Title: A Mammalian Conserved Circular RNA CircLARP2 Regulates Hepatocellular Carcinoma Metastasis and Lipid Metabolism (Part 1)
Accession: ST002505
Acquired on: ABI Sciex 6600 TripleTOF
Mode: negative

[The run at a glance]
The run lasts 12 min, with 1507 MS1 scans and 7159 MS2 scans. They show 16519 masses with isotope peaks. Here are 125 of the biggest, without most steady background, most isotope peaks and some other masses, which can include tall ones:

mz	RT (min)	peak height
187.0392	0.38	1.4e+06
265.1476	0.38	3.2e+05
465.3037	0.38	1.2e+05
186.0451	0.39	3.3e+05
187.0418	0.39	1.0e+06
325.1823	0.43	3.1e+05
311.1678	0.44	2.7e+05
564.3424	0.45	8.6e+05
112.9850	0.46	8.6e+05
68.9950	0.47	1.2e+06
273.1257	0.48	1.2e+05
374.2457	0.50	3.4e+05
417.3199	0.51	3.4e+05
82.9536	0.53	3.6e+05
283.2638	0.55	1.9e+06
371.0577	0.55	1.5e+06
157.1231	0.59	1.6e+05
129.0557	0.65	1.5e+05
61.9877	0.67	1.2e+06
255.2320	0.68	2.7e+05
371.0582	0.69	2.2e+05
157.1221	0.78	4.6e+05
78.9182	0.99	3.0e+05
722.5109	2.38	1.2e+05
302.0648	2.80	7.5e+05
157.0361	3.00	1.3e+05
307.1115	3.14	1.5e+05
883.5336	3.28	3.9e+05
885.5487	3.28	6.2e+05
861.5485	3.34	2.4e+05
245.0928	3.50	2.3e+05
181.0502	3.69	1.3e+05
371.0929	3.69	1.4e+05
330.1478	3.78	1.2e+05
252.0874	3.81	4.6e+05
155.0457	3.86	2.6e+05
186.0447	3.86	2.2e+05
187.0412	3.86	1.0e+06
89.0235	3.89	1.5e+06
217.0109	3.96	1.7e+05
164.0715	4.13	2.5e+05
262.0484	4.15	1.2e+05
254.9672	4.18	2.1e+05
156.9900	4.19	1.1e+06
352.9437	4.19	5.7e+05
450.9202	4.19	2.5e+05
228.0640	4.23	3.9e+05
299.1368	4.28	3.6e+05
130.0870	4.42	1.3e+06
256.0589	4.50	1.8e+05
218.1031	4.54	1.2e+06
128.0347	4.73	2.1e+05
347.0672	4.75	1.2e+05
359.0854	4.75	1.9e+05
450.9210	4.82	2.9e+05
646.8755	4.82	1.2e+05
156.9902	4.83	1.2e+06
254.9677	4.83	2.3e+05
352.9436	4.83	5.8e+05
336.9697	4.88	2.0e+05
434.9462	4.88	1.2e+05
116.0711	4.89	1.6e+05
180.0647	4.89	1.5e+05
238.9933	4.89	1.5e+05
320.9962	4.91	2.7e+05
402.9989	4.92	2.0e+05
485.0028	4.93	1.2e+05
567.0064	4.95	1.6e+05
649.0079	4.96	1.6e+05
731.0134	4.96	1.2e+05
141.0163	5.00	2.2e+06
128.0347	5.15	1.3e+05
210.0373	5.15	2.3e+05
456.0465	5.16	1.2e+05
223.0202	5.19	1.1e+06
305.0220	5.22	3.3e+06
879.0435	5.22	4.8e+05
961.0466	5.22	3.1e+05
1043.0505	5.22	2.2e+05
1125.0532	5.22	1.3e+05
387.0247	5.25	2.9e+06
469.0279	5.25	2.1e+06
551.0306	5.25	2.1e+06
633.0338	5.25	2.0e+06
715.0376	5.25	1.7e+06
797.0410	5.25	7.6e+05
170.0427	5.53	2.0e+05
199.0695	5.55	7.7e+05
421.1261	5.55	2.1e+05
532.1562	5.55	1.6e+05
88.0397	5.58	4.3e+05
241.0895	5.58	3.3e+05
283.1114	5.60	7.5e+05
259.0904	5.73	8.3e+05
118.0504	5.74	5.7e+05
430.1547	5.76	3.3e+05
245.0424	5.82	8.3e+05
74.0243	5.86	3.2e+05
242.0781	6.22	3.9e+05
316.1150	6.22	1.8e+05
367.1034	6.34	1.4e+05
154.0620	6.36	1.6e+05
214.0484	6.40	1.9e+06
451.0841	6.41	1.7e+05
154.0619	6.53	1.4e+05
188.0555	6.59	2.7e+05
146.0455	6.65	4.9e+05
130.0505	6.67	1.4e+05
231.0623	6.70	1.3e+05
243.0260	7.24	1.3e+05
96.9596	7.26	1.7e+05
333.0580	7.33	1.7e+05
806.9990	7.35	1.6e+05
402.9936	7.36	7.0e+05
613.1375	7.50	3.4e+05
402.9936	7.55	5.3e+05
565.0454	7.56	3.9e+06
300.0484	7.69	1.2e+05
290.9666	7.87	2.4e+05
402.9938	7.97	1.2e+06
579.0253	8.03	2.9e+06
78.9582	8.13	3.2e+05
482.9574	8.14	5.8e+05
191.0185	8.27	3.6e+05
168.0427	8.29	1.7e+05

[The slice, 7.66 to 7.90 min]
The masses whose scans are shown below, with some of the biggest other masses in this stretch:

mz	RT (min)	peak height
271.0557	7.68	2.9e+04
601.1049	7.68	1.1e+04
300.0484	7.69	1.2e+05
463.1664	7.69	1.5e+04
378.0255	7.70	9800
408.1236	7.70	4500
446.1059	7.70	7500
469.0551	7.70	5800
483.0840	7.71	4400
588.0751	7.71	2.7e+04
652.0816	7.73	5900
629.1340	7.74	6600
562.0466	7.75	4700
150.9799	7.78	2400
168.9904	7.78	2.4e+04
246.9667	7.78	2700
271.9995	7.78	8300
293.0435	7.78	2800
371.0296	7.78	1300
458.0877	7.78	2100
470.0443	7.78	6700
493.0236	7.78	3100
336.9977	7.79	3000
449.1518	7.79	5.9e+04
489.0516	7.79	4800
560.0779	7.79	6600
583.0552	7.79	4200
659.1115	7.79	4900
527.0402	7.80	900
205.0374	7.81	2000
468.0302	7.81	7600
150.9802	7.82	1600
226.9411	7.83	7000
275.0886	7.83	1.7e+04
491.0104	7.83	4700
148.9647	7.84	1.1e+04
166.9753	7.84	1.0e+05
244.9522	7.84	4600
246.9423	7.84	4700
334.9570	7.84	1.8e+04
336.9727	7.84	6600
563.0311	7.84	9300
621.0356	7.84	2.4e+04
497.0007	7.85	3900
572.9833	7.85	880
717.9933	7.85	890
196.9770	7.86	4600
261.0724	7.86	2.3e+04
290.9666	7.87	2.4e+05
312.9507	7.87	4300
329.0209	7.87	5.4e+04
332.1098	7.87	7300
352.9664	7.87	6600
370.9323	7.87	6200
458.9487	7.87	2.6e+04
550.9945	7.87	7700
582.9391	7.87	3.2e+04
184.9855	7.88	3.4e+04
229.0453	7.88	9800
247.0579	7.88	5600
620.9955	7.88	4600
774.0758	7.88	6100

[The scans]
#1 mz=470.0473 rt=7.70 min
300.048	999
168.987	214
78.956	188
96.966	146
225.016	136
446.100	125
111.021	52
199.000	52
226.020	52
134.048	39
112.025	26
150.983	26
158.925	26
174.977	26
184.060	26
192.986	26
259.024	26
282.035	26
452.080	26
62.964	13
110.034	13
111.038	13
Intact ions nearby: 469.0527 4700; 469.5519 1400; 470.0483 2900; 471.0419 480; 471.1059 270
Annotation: Best ion formula, uncertain: C12H18N5O11P2-. Another ion of the same compound would help confirm this.

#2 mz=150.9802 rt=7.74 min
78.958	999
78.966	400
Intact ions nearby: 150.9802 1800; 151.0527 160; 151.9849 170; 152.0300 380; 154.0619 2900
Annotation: The ion is C3H4O5P-. Another ion of the same compound would help confirm this.
Peak formulas, by exact mass:
78.958 = O3P- (loss of C3H4O2)

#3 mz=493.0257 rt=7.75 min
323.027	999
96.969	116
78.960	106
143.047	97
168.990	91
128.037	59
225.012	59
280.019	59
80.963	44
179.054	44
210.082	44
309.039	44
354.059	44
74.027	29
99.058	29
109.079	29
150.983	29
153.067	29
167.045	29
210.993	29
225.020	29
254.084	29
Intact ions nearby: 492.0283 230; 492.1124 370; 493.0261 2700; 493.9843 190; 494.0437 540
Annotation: Best ion formula, uncertain: C12H19N2O15P2-.
Peak formulas, by exact mass:
78.960 = O3P-
96.969 = H2O4P-
143.047 = C3H12O4P-
168.990 = C3H6O6P-
179.054 = C6H11O6-
354.059 = C11H17NO10P- (loss of CH2NO5P)

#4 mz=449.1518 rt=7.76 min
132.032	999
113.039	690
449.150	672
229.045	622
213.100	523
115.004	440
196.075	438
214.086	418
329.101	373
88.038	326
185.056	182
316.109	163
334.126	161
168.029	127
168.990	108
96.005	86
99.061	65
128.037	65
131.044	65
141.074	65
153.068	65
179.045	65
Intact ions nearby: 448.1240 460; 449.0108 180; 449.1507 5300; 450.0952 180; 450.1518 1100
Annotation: C16H25N4O11-; most likely C16H26N4O11 as [M-H]-. No structure assigned.
Peak formulas, by exact mass:
113.039 = C9H5-
115.004 = C4H3O4-
168.029 = C7H6NO4-
179.045 = C8H7N2O3-
185.056 = C7H9N2O4-
214.086 = C13H12NO2-
229.045 = C8H9N2O6-
449.150 = C16H25N4O11- precursor
Ranked candidates for C16H26N4O11 [M-H]-:
CC(=O)NC1C(NC(=O)CC(N)C(=O)NC(CC(=O)O)C(=O)O)OC(CO)C(O)C1O (in silico) 0.12
something else 0.88

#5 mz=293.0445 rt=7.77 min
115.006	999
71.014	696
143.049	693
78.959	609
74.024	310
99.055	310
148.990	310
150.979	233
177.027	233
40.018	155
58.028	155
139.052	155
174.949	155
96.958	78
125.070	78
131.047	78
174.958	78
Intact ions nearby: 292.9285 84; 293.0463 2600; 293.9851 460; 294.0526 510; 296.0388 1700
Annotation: The ion is C9H13N2O7S-. This scan alone may not settle the call.

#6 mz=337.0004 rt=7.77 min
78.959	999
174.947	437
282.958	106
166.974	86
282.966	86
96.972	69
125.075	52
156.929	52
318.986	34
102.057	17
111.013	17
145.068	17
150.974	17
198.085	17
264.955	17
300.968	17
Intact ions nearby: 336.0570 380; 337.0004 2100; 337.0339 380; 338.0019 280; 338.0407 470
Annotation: Likely inorganic or metal-containing ion.

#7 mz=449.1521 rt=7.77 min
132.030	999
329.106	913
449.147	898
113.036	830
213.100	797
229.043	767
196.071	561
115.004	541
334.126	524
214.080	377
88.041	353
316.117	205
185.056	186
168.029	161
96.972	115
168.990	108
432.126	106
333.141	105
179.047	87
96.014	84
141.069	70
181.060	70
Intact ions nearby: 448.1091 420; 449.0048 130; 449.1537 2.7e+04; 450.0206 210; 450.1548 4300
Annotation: C16H25N4O11-; most likely C16H26N4O11 as [M-H]-. No structure assigned.
Peak formulas, by exact mass:
88.041 = C3H6NO2-
113.036 = C4H5N2O2-
115.004 = C4H3O4-
132.030 = C4H6NO4-
141.069 = C11H9-
168.029 = C7H6NO4-
179.047 = C8H7N2O3-
181.060 = C8H9N2O3-
185.056 = C7H9N2O4-
196.071 = C8H10N3O3-
432.126 = C16H22N3O11- (loss of NH3)
449.147 = C16H25N4O11- precursor
Ranked candidates for C16H26N4O11 [M-H]-:
CC(=O)NC1C(NC(=O)CC(N)C(=O)NC(CC(=O)O)C(=O)O)OC(CO)C(O)C1O (in silico) 0.12
something else 0.88

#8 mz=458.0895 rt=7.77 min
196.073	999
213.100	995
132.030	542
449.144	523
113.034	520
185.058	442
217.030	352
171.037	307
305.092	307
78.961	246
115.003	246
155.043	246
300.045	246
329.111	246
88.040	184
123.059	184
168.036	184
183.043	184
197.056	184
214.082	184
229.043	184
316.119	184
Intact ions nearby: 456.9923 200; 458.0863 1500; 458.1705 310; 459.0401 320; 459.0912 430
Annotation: Low-mass fragments fit 115.003 C4H3O4-, 113.034 C4H5N2O2-, 88.040 C3H6NO2-.

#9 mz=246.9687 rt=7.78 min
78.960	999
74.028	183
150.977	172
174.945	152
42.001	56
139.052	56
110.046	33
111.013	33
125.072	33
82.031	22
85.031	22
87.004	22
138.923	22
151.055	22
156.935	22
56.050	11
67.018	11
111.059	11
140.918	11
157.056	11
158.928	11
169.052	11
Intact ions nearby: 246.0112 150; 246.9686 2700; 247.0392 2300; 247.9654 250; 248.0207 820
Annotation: Best ion formula, uncertain: C4H8O8PS-.
Peak formulas, by exact mass:
78.960 = O3P- (loss of C4H8O5S)
174.945 = CH4O6PS- (loss of C3H4O2)
Ranked candidates for C4H9O8PS [M-H]-:
CS(=O)(=O)OP(=O)(O)OCC(=O)CO (in silico) 0.16
something else 0.84

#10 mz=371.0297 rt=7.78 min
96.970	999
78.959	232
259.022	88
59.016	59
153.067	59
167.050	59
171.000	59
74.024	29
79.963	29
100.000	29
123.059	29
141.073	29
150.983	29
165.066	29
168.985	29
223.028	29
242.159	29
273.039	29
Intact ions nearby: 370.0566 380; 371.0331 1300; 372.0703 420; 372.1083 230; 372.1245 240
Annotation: Likely inorganic or metal-containing ion. This scan alone may not settle the call.

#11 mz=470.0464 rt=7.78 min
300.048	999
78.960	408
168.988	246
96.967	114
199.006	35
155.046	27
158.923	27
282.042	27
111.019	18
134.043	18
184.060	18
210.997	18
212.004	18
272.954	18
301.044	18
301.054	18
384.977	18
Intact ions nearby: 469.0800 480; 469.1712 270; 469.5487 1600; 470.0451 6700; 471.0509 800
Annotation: Best ion formula, uncertain: C12H18N5O11P2-. Another ion of the same compound would help confirm this.

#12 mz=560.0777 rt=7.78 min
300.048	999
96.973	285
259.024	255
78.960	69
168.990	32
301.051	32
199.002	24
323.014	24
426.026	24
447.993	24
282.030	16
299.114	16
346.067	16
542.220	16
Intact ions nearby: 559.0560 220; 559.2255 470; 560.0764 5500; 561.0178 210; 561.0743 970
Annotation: Unknown.

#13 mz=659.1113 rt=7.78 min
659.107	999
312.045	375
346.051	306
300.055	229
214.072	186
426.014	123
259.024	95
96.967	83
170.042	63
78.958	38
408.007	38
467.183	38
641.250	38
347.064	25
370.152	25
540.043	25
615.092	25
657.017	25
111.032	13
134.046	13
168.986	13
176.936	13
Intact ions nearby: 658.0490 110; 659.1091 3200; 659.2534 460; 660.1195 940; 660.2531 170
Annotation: No confident match or formula.

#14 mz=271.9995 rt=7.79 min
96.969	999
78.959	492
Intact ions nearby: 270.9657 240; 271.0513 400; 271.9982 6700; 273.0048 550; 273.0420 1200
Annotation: C6H11NO7PS-; most likely C6H12NO7PS as [M-H]-. No structure assigned. Likely class: Carboxylic acids and derivatives.
Peak formulas, by exact mass:
78.959 = O3P- (loss of C6H11NO4S)
96.969 = H2O4P- (loss of C6H9NO3S)

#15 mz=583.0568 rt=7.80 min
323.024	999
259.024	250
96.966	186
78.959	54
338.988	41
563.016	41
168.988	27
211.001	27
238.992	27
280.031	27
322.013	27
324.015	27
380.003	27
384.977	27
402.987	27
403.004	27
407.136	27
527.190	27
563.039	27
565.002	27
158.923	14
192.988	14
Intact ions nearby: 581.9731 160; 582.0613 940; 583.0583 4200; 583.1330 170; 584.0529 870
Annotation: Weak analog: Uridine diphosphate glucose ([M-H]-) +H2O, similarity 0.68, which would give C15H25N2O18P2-.

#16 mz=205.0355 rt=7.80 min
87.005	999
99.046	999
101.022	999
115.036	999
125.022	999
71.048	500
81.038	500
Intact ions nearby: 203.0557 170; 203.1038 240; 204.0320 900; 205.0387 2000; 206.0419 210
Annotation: The ion is C7H9O7-. This scan alone may not settle the call. Much of the strong signal is not assigned to this ion.

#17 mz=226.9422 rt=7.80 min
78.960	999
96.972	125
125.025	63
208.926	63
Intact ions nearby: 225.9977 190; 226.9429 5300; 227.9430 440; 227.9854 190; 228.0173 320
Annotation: Likely inorganic or metal-containing ion. This scan alone may not settle the call.

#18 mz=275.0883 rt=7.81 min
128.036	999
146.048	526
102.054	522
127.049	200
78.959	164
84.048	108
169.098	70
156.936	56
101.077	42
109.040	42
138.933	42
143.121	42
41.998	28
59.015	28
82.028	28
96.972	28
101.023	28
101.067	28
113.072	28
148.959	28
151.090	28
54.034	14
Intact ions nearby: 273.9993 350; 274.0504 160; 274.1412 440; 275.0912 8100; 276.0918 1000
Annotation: The ion is C10H15N2O7-. Likely class: Carboxylic acids and derivatives.
Peak formulas, by exact mass:
109.040 = C5H5N2O- (loss of C5H10O6)
128.036 = C5H6NO3- (loss of C5H9NO4)
169.098 = C8H13N2O2- (loss of C2H2O5)

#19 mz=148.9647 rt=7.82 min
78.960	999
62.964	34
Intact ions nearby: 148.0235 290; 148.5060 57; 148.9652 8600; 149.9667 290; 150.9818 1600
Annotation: C3H2O5P-; most likely C3H3O5P as [M-H]-. No structure assigned.
Peak formulas, by exact mass:
78.960 = O3P- (loss of C3H2O2)
Ranked candidates for C3H3O5P [M-H]-:
2-oxo-3-phosphopropanoic acid, O=C(O)C(=O)CP(=O)=O 0.13
3-phosphonoprop-2-ynoic acid, O=C(O)C#CP(=O)(O)O 0.08
C#CC(=O)OP(=O)(O)O (in silico) 0.07
CC(=O)C12OP(=O)(O1)O2 0.05
something else 0.67

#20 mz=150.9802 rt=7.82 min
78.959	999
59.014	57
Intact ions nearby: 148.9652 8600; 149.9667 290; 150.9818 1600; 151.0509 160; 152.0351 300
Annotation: The ion is C3H4O5P-. Another ion of the same compound would help confirm this.
Peak formulas, by exact mass:
59.014 = C2H3O2- (loss of CHO3P)
78.959 = O3P- (loss of C3H4O2)

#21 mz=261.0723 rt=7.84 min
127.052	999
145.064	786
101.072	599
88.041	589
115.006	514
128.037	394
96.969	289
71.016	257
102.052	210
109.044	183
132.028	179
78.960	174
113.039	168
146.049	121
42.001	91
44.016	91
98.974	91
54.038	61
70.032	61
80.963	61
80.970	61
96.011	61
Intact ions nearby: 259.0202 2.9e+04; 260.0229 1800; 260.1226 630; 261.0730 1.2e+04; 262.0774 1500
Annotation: C9H13N2O7-; most likely C9H14N2O7 as [M-H]-. No structure assigned. Likely class: Carboxylic acids and derivatives.
Peak formulas, by exact mass:
88.041 = C3H6NO2- (loss of C6H7NO5)
101.072 = C4H9N2O- (loss of C5H4O6)
127.052 = C5H7N2O2- (loss of C4H6O5)
132.028 = C4H6NO4- (loss of C5H7NO3)
Ranked candidates for C9H14N2O7 [M-H]-:
NC(CCC(=O)O)C(=O)NC(CC(=O)O)C(=O)O 0.49
Glutamylaspartate, NC(CCC(=O)NC(CC(=O)O)C(=O)O)C(=O)O 0.05
something else 0.46

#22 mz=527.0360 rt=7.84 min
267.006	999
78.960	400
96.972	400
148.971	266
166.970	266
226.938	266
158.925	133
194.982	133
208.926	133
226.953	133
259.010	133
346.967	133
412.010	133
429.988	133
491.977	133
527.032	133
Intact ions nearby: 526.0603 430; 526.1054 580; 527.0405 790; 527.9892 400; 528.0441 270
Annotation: Likely inorganic or metal-containing ion.

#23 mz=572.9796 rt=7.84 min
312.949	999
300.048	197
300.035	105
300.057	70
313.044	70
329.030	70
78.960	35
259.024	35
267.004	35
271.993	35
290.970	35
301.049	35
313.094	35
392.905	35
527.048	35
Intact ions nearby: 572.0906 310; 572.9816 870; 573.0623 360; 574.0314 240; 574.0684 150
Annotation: C11H21NaO19P3-; most likely C11H23O19P3 as [M+Na-2H]-. No structure assigned. Likely class: Organooxygen compounds. Another ion of the same compound would help confirm this.

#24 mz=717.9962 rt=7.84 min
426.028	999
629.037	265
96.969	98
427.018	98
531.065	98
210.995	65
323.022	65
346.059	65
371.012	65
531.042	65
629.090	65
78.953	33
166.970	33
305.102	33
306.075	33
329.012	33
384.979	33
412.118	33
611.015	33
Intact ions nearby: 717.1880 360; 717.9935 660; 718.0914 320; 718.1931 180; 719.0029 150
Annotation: Tentative formulas, best first: C16H22N3O25P2-, score 0.12. The spectrum may be mixed.

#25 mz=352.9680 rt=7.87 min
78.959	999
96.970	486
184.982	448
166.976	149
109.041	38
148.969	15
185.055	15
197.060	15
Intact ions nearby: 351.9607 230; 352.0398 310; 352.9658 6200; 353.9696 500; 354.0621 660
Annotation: Best ion formula, uncertain: C6H11O13P2-.
Peak formulas, by exact mass:
78.959 = O3P-
96.970 = H2O4P-
166.976 = C3H4O6P- (loss of C3H7O7P)

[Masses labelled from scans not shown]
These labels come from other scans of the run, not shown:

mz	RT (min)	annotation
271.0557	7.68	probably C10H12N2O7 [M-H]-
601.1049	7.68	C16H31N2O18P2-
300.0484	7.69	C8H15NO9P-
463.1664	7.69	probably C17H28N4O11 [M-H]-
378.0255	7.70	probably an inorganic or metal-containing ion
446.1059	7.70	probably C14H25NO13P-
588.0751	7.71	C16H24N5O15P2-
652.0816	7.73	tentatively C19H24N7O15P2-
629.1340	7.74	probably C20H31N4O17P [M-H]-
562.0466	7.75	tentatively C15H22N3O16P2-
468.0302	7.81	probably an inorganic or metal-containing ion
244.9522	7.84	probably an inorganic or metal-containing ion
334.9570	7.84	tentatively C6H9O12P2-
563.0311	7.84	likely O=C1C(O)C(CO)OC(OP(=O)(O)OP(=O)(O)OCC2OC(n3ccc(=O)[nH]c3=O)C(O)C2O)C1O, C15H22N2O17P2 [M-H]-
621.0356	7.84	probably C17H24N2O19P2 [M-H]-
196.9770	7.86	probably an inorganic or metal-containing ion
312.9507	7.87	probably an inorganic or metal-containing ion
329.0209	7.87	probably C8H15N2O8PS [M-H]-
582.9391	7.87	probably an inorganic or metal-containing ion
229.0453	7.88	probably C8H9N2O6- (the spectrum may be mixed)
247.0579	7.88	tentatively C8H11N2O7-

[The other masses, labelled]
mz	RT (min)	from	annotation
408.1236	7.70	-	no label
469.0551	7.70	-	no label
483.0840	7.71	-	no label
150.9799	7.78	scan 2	probably C3H4O5P-
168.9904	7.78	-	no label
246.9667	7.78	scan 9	tentatively C4H8O8PS-
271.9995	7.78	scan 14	probably C6H12NO7PS [M-H]-
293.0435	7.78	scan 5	probably C9H13N2O7S-
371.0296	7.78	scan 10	probably an inorganic or metal-containing ion
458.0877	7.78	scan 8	no label
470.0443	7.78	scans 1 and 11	tentatively C12H18N5O11P2-
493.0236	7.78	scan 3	tentatively C12H19N2O15P2-
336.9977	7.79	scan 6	probably an inorganic or metal-containing ion
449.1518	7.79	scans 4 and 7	probably C16H26N4O11 [M-H]-
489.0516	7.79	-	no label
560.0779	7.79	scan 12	no label
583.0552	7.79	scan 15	no label
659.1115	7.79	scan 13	no label
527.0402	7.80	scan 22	probably an inorganic or metal-containing ion
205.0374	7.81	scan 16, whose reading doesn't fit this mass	no label
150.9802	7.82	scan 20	probably C3H4O5P-
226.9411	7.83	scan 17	probably an inorganic or metal-containing ion
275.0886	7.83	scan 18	C10H15N2O7-
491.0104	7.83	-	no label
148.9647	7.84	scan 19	probably C3H3O5P [M-H]-
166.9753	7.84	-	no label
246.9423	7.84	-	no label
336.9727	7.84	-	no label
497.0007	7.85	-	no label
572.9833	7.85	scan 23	probably C11H23O19P3 [M+Na-2H]-
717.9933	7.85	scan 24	no label
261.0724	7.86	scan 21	probably C9H14N2O7 [M-H]-
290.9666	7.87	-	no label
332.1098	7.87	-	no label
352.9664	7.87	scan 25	tentatively C6H11O13P2-
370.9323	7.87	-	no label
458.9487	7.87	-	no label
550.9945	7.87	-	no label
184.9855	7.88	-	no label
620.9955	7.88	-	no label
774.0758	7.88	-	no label